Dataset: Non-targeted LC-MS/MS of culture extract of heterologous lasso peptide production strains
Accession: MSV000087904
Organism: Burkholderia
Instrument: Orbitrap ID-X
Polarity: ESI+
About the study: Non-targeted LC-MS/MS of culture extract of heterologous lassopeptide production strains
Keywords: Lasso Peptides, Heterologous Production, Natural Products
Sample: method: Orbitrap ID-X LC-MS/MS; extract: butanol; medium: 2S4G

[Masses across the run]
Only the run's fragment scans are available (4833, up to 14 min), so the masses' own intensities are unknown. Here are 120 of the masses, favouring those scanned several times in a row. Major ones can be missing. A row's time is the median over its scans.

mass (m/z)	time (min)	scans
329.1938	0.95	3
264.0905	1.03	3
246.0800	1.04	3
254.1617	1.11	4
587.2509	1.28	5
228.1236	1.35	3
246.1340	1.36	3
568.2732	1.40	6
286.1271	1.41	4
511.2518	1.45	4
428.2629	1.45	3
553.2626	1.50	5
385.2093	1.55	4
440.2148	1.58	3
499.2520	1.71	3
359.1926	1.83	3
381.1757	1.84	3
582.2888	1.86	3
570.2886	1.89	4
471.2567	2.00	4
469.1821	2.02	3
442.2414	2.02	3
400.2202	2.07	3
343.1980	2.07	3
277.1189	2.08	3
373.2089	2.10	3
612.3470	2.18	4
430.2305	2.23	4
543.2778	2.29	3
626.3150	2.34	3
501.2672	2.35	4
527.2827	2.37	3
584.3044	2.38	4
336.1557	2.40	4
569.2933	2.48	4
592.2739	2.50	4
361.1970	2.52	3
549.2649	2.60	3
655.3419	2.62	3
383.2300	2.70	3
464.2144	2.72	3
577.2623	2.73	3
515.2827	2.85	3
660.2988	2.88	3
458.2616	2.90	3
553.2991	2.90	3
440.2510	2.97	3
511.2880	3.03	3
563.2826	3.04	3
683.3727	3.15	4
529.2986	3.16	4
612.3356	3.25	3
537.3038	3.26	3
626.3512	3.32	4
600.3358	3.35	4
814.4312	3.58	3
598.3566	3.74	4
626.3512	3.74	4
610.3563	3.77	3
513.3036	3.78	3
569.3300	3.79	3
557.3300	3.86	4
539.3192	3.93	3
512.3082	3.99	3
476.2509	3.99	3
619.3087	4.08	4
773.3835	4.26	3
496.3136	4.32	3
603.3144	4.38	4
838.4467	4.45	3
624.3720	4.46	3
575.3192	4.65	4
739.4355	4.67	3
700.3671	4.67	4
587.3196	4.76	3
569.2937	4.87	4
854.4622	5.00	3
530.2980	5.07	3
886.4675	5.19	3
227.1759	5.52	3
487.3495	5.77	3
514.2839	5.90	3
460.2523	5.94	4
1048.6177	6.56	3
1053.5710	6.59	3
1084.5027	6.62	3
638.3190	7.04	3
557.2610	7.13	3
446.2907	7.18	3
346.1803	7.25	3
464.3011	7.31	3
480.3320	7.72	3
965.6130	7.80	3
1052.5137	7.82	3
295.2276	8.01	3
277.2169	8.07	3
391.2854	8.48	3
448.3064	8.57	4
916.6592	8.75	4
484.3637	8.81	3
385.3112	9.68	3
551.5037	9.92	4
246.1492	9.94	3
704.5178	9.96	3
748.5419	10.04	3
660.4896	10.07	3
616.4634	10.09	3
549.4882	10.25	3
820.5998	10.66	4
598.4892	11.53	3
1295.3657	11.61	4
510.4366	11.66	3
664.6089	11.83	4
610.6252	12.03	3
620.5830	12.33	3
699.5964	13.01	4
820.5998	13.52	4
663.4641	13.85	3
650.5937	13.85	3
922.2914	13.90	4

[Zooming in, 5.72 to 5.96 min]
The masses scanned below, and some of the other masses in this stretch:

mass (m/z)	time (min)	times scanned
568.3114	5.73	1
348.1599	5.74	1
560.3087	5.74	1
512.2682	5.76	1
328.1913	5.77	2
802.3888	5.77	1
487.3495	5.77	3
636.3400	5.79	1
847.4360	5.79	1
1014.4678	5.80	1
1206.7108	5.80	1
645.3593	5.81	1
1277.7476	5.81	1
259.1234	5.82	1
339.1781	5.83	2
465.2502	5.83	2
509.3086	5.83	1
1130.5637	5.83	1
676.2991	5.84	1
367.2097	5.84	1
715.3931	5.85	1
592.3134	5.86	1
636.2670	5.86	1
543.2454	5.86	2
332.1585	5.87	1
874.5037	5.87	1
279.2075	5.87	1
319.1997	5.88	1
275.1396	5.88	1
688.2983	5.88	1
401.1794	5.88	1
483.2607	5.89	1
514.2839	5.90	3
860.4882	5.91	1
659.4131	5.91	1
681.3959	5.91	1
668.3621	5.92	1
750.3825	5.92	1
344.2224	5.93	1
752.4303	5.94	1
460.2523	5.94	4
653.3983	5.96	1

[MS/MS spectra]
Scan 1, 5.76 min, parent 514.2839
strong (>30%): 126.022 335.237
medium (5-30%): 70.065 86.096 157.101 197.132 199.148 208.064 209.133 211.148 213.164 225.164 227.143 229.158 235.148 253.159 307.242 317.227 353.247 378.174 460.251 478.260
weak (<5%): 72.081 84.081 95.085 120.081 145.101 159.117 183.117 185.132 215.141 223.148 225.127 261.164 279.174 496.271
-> [M+H]+ of C26H43NO7S; best candidate, uncertain: 7-oxo-taurodeoxycholate, CC(CCC(=O)NCCS(=O)(=O)O)C1CCC2C3C(=O)CC4CC(O)CCC4(C)C3CC(O)C12C. Likely class: Steroids and steroid derivatives.
Peak assignments:
70.065 C4H8N+
72.081 C4H10N+
86.096 C5H12N+
95.085 C7H11+
120.081 C8H10N+
126.022 C2H8NO3S+
145.101 C11H13+
157.101 C12H13+
159.117 C12H15+
183.117 C14H15+
185.132 C14H17+
197.132 C15H17+
199.148 C15H19+
208.064 C7H14NO4S+
209.133 C16H17+
211.148 C16H19+
213.164 C16H21+
223.148 C17H19+
225.164 C17H21+
227.143 C16H19O+
229.158 C16H21O+
235.148 C18H19+
253.159 C18H21O+
261.164 C20H21+
279.174 C20H23O+
307.242 C23H31+
317.227 C24H29+
335.237 C24H31O+
353.247 C24H33O2+
460.251 C26H38NO4S+ loss of 3 H2O
478.260 C26H40NO5S+ loss of 2 H2O
Candidates for C26H43NO7S [M+H]+, with the chance of each:
0.54 7-oxo-taurodeoxycholate, CC(CCC(=O)NCCS(=O)(=O)O)C1CCC2C3C(=O)CC4CC(O)CCC4(C)C3CC(O)C12C
0.46 none of these

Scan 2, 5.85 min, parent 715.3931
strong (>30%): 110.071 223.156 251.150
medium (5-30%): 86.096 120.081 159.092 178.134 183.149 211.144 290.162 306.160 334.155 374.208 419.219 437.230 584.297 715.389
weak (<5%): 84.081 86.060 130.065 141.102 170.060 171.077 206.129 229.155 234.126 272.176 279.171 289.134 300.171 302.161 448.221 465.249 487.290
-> C38H51N8O6+; most likely C38H50N8O6 as [M+H]+. No structure assigned.
Peak assignments:
86.096 C5H12N+
110.071 C5H8N3+
120.081 C8H10N+
141.102 C7H13N2O+
159.092 C10H11N2+
171.077 C7H11N2O3+
178.134 C10H16N3+
183.149 C10H19N2O+
211.144 C11H19N2O2+
223.156 C11H19N4O+
251.150 C12H19N4O2+
290.162 C14H20N5O2+
300.171 C17H22N3O2+
302.161 C15H20N5O2+
306.160 C19H20N3O+
334.155 C20H20N3O2+
437.230 C23H29N6O3+
465.249 C26H33N4O4+
584.297 C32H38N7O4+
715.389 C38H51N8O6+ precursor

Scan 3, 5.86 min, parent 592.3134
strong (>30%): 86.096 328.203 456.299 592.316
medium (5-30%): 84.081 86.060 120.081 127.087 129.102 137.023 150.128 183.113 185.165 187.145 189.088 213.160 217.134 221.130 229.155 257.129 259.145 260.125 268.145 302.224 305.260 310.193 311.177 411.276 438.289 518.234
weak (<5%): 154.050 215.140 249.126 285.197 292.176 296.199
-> Fragments with one fitting formula: 150.128 C10H16N+, 129.102 C6H13N2O+, 127.087 C6H11N2O+, 120.081 C8H10N+, 86.096 C5H12N+, 86.060 C4H8NO+, 84.081 C5H10N+.

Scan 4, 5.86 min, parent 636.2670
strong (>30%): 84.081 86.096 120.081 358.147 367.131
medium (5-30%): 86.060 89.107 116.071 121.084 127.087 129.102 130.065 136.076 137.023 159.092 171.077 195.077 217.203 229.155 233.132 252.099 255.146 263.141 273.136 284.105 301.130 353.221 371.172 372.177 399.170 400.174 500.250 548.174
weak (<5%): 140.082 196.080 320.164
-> Fragments with one fitting formula: 171.077 C7H11N2O3+, 159.092 C10H11N2+, 136.076 C8H10NO+, 130.065 C9H8N+, 129.102 C6H13N2O+, 127.087 C6H11N2O+, 120.081 C8H10N+, 116.071 C5H10NO2+, 89.107 C4H13N2+, 86.096 C5H12N+, 86.060 C4H8NO+, 84.081 C5H10N+.

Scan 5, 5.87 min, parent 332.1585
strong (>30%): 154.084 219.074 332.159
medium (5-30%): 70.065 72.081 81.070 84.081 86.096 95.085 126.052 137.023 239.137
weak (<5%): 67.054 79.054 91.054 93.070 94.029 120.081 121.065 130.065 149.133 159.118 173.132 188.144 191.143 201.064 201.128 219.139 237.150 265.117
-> C15H23N3NaO4+; most likely C15H23N3O4 as [M+Na]+. No structure assigned.
Peak assignments:
70.065 C4H8N+
72.081 C4H10N+
81.070 C6H9+
84.081 C5H10N+
86.096 C5H12N+
95.085 C7H11+
126.052 C4H9NNaO2+
137.023 C7H5O3+
154.084 C6H13NNaO2+
173.132 C13H17+
219.074 C9H12N2NaO3+
239.137 C10H20N2NaO3+ loss of C5H3NO
332.159 C15H23N3NaO4+ precursor

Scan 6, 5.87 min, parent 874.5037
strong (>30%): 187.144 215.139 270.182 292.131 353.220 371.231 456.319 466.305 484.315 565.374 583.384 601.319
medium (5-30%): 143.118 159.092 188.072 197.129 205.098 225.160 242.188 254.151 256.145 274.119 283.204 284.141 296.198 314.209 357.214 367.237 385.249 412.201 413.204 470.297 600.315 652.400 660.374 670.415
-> Fragments with one fitting formula: 159.092 C10H11N2+, 143.118 C7H15N2O+.

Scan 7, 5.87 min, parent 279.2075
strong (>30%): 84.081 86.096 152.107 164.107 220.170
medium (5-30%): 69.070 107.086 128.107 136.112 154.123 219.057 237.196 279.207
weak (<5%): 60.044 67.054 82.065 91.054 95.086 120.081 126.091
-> C16H27N2O2+; most likely C16H26N2O2 as [M+H]+. No structure assigned.
Peak assignments:
69.070 C5H9+
82.065 C5H8N+
84.081 C5H10N+
86.096 C5H12N+
107.086 C8H11+
128.107 C7H14NO+
136.112 C9H14N+
152.107 C9H14NO+
154.123 C9H16NO+
164.107 C10H14NO+
220.170 C14H22NO+ loss of C2H5NO
237.196 C14H25N2O+ loss of C2H2O
279.207 C16H27N2O2+ precursor

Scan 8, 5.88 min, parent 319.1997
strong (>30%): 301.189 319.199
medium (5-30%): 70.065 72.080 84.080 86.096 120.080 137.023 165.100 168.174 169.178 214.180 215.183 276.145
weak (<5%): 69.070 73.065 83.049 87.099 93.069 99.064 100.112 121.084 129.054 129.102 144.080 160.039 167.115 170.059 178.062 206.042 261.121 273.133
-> C16H28N2NaO3+; most likely C16H28N2O3 as [M+Na]+. No structure assigned.
Peak assignments:
69.070 C5H9+
70.065 C4H8N+
72.080 C4H10N+
73.065 C4H9O+
83.049 C5H7O+
84.080 C5H10N+
86.096 C5H12N+
93.069 C7H9+
100.112 C6H14N+
120.080 C8H10N+
129.054 C6H9O3+
129.102 C6H13N2O+
137.023 C7H5O3+
144.080 C10H10N+
165.100 C7H14N2NaO+
167.115 C7H16N2NaO+
168.174 C11H22N+
214.180 C12H24NO2+
261.121 C12H18N2NaO3+ loss of C4H10
276.145 C13H21N2NaO3+•
301.189 C16H26N2NaO2+ loss of H2O
319.199 C16H28N2NaO3+ precursor

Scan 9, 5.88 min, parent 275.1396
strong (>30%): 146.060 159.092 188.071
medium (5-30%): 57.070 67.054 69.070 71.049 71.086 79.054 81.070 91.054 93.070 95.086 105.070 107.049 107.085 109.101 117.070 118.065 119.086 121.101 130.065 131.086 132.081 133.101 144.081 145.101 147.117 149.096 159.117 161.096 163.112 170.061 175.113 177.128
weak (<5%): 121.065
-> C15H19N2O3+; most likely C15H18N2O3 as [M+H]+. No structure assigned. Likely class: Carboxylic acids and derivatives.
Peak assignments:
57.070 C4H9+
67.054 C5H7+
69.070 C5H9+
71.049 C4H7O+
71.086 C5H11+
79.054 C6H7+
81.070 C6H9+
91.054 C7H7+
93.070 C7H9+
95.086 C7H11+
105.070 C8H9+
107.049 C7H7O+
107.085 C8H11+
109.101 C8H13+
117.070 C9H9+
118.065 C8H8N+
119.086 C9H11+
121.065 C8H9O+
121.101 C9H13+
130.065 C9H8N+
131.086 C10H11+
132.081 C9H10N+
133.101 C10H13+
144.081 C10H10N+
145.101 C11H13+
146.060 C9H8NO+
147.117 C11H15+
149.096 C10H13O+
159.092 C10H11N2+
159.117 C12H15+
163.112 C11H15O+
170.061 C11H8NO+
175.113 C12H15O+
177.128 C12H17O+ loss of C3H2N2O2
188.071 C11H10NO2+ loss of C4H9NO
Candidates for C15H18N2O3 [M+H]+, with the chance of each:
0.12 C4:0 N-Acyl Tryptophan, CCCC(=O)NC(Cc1c[nH]c2ccccc12)C(=O)O (in silico)
0.05 3-(1H-indol-3-yl)-2-(2-methylpropanamido)propanoic acid, CC(C)C(=O)NC(Cc1c[nH]c2ccccc12)C(=O)O
0.83 none of these

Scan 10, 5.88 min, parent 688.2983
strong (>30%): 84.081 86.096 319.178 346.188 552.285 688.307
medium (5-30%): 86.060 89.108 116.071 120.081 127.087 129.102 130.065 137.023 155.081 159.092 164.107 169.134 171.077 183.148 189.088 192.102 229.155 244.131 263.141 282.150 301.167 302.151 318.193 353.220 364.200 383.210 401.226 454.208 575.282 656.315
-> Fragments with one fitting formula: 171.077 C7H11N2O3+, 169.134 C9H17N2O+, 164.107 C10H14NO+, 159.092 C10H11N2+, 130.065 C9H8N+, 129.102 C6H13N2O+, 127.087 C6H11N2O+, 120.081 C8H10N+, 116.071 C5H10NO2+, 89.108 C4H13N2+, 86.096 C5H12N+, 86.060 C4H8NO+, 84.081 C5H10N+.

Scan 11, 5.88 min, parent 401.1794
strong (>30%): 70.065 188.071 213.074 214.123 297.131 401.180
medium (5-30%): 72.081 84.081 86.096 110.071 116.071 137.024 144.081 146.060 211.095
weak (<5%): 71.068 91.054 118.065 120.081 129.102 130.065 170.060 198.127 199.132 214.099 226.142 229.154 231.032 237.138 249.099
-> Fragments with one fitting formula: 144.081 C10H10N+, 116.071 C5H10NO2+, 110.071 C5H8N3+, 86.096 C5H12N+, 84.081 C5H10N+, 72.081 C4H10N+, 70.065 C4H8N+.

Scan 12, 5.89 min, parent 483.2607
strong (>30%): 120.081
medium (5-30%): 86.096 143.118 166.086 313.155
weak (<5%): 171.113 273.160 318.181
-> C26H35N4O5+; most likely C26H34N4O5 as [M+H]+. No structure assigned. Likely class: Polypeptides.
Peak assignments:
86.096 C5H12N+
120.081 C8H10N+
143.118 C7H15N2O+
166.086 C9H12NO2+
313.155 C18H21N2O3+
Candidates for C26H34N4O5 [M+H]+, with the chance of each:
0.09 CC(C)CC(NC(=O)CN)C(=O)NC(Cc1ccccc1)C(=O)NC(Cc1ccccc1)C(=O)O (in silico)
0.05 CCC(C)C(NC(=O)CN)C(=O)NC(Cc1ccccc1)C(=O)NC(Cc1ccccc1)C(=O)O (in silico)
0.86 none of these

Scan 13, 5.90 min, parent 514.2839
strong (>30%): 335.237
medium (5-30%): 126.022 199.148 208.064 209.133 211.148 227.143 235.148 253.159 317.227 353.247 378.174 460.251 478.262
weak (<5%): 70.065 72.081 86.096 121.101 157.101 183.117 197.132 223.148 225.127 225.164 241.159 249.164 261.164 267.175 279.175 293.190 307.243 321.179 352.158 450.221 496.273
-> [M+H]+ of C26H43NO7S; best candidate, uncertain: 7-oxo-taurodeoxycholate, CC(CCC(=O)NCCS(=O)(=O)O)C1CCC2C3C(=O)CC4CC(O)CCC4(C)C3CC(O)C12C.
Peak assignments:
86.096 C5H12N+
126.022 C2H8NO3S+
199.148 C15H19+
208.064 C7H14NO4S+
209.133 C16H17+
211.148 C16H19+
225.164 C17H21+
227.143 C16H19O+
235.148 C18H19+
253.159 C18H21O+
261.164 C20H21+
317.227 C24H29+
335.237 C24H31O+
353.247 C24H33O2+
460.251 C26H38NO4S+ loss of 3 H2O
478.262 C26H40NO5S+ loss of 2 H2O
Candidates for C26H43NO7S [M+H]+, with the chance of each:
0.54 7-oxo-taurodeoxycholate, CC(CCC(=O)NCCS(=O)(=O)O)C1CCC2C3C(=O)CC4CC(O)CCC4(C)C3CC(O)C12C
0.46 none of these

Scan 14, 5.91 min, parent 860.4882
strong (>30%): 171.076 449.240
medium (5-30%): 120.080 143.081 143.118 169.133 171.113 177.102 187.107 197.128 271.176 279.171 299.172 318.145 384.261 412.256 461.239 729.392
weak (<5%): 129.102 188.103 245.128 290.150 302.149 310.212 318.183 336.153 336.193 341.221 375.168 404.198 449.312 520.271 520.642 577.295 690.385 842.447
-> Fragments with one fitting formula: 171.076 C7H11N2O3+, 143.081 C6H11N2O2+, 120.080 C8H10N+.

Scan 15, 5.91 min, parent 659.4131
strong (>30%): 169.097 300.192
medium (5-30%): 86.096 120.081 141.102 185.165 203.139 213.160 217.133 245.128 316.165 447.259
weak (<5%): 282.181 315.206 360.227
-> C34H55N6O7+; most likely C34H54N6O7 as [M+H]+. No structure assigned.
Peak assignments:
86.096 C5H12N+
120.081 C8H10N+
141.102 C7H13N2O+
169.097 C8H13N2O2+
185.165 C10H21N2O+
203.139 C9H19N2O3+
213.160 C11H21N2O2+
217.133 C13H17N2O+
245.128 C14H17N2O2+
300.192 C14H26N3O4+
316.165 C17H22N3O3+
447.259 C23H35N4O5+

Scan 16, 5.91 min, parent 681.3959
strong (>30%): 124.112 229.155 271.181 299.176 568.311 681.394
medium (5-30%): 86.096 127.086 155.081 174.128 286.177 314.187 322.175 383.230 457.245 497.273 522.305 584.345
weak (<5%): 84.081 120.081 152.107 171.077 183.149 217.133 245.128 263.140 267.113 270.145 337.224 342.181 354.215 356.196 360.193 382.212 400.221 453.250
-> Appears at about the same time as scan 15, and together they fit one molecule, C34H54N6O7, as [M+H]+ there and [M+Na]+ here. From this scan alone: C36H53N6O7+; most likely C36H52N6O7 as [M+H]+. No structure assigned.
Peak assignments:
86.096 C5H12N+
120.081 C8H10N+
124.112 C8H14N+
127.086 C6H11N2O+
152.107 C9H14NO+
155.081 C7H11N2O2+
174.128 C12H16N+
183.149 C10H19N2O+
217.133 C13H17N2O+
229.155 C11H21N2O3+
271.181 C17H23N2O+
286.177 C13H24N3O4+
299.176 C18H23N2O2+
314.187 C18H24N3O2+
383.230 C18H31N4O5+
453.250 C25H33N4O4+
457.245 C24H33N4O5+
497.273 C22H37N6O7+
568.311 C30H42N5O6+
584.345 C31H46N5O6+ loss of C5H7NO
681.394 C36H53N6O7+ precursor

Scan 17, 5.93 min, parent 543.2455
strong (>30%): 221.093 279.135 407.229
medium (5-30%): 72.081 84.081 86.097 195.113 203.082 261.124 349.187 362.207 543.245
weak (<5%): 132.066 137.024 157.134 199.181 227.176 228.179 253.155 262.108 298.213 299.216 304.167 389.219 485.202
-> C27H35N4O8+; most likely C27H34N4O8 as [M+H]+. No structure assigned.
Peak assignments:
72.081 C4H10N+
84.081 C5H10N+
86.097 C5H12N+
132.066 C5H10NO3+
195.113 C10H15N2O2+
203.082 C11H11N2O2+
221.093 C11H13N2O3+
261.124 C14H17N2O3+
279.135 C14H19N2O4+
362.207 C19H28N3O4+
389.219 C20H29N4O4+
407.229 C20H31N4O5+
543.245 C27H35N4O8+ precursor

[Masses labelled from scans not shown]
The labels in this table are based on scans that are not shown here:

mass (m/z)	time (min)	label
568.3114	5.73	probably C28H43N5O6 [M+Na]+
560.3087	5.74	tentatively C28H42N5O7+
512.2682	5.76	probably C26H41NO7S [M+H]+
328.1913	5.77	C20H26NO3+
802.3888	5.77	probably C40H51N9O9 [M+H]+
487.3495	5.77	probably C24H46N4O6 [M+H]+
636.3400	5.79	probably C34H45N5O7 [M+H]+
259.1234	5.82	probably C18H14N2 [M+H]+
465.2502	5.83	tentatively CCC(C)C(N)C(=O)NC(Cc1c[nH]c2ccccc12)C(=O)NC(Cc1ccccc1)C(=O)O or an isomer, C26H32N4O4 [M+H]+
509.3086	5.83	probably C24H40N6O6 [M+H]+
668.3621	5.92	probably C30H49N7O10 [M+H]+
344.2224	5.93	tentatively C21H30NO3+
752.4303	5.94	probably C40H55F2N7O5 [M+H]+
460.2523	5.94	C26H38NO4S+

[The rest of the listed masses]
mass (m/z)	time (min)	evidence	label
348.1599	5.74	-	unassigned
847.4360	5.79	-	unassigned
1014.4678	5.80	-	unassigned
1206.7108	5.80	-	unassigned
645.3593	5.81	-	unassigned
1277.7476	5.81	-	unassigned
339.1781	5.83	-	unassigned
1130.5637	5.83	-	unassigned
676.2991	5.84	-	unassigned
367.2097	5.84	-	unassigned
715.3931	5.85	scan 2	probably C38H50N8O6 [M+H]+
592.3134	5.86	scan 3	unassigned
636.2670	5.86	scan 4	unassigned
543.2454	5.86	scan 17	probably C27H34N4O8 [M+H]+
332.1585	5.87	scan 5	probably C15H23N3O4 [M+Na]+
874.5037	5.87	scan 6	unassigned
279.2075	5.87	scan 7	probably C16H26N2O2 [M+H]+
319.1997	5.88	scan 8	probably C16H28N2O3 [M+Na]+
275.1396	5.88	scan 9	probably C15H18N2O3 [M+H]+
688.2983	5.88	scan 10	unassigned
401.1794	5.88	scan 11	unassigned
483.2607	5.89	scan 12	probably C26H34N4O5 [M+H]+
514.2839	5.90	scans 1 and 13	tentatively 7-oxo-taurodeoxycholate, C26H43NO7S [M+H]+
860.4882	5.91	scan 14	unassigned
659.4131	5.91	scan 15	probably C34H54N6O7 [M+H]+
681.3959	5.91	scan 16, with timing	probably C36H52N6O7 [M+H]+, though it may just be [M+Na]+ of the molecule that gives 659.4131 (C34H54N6O7)
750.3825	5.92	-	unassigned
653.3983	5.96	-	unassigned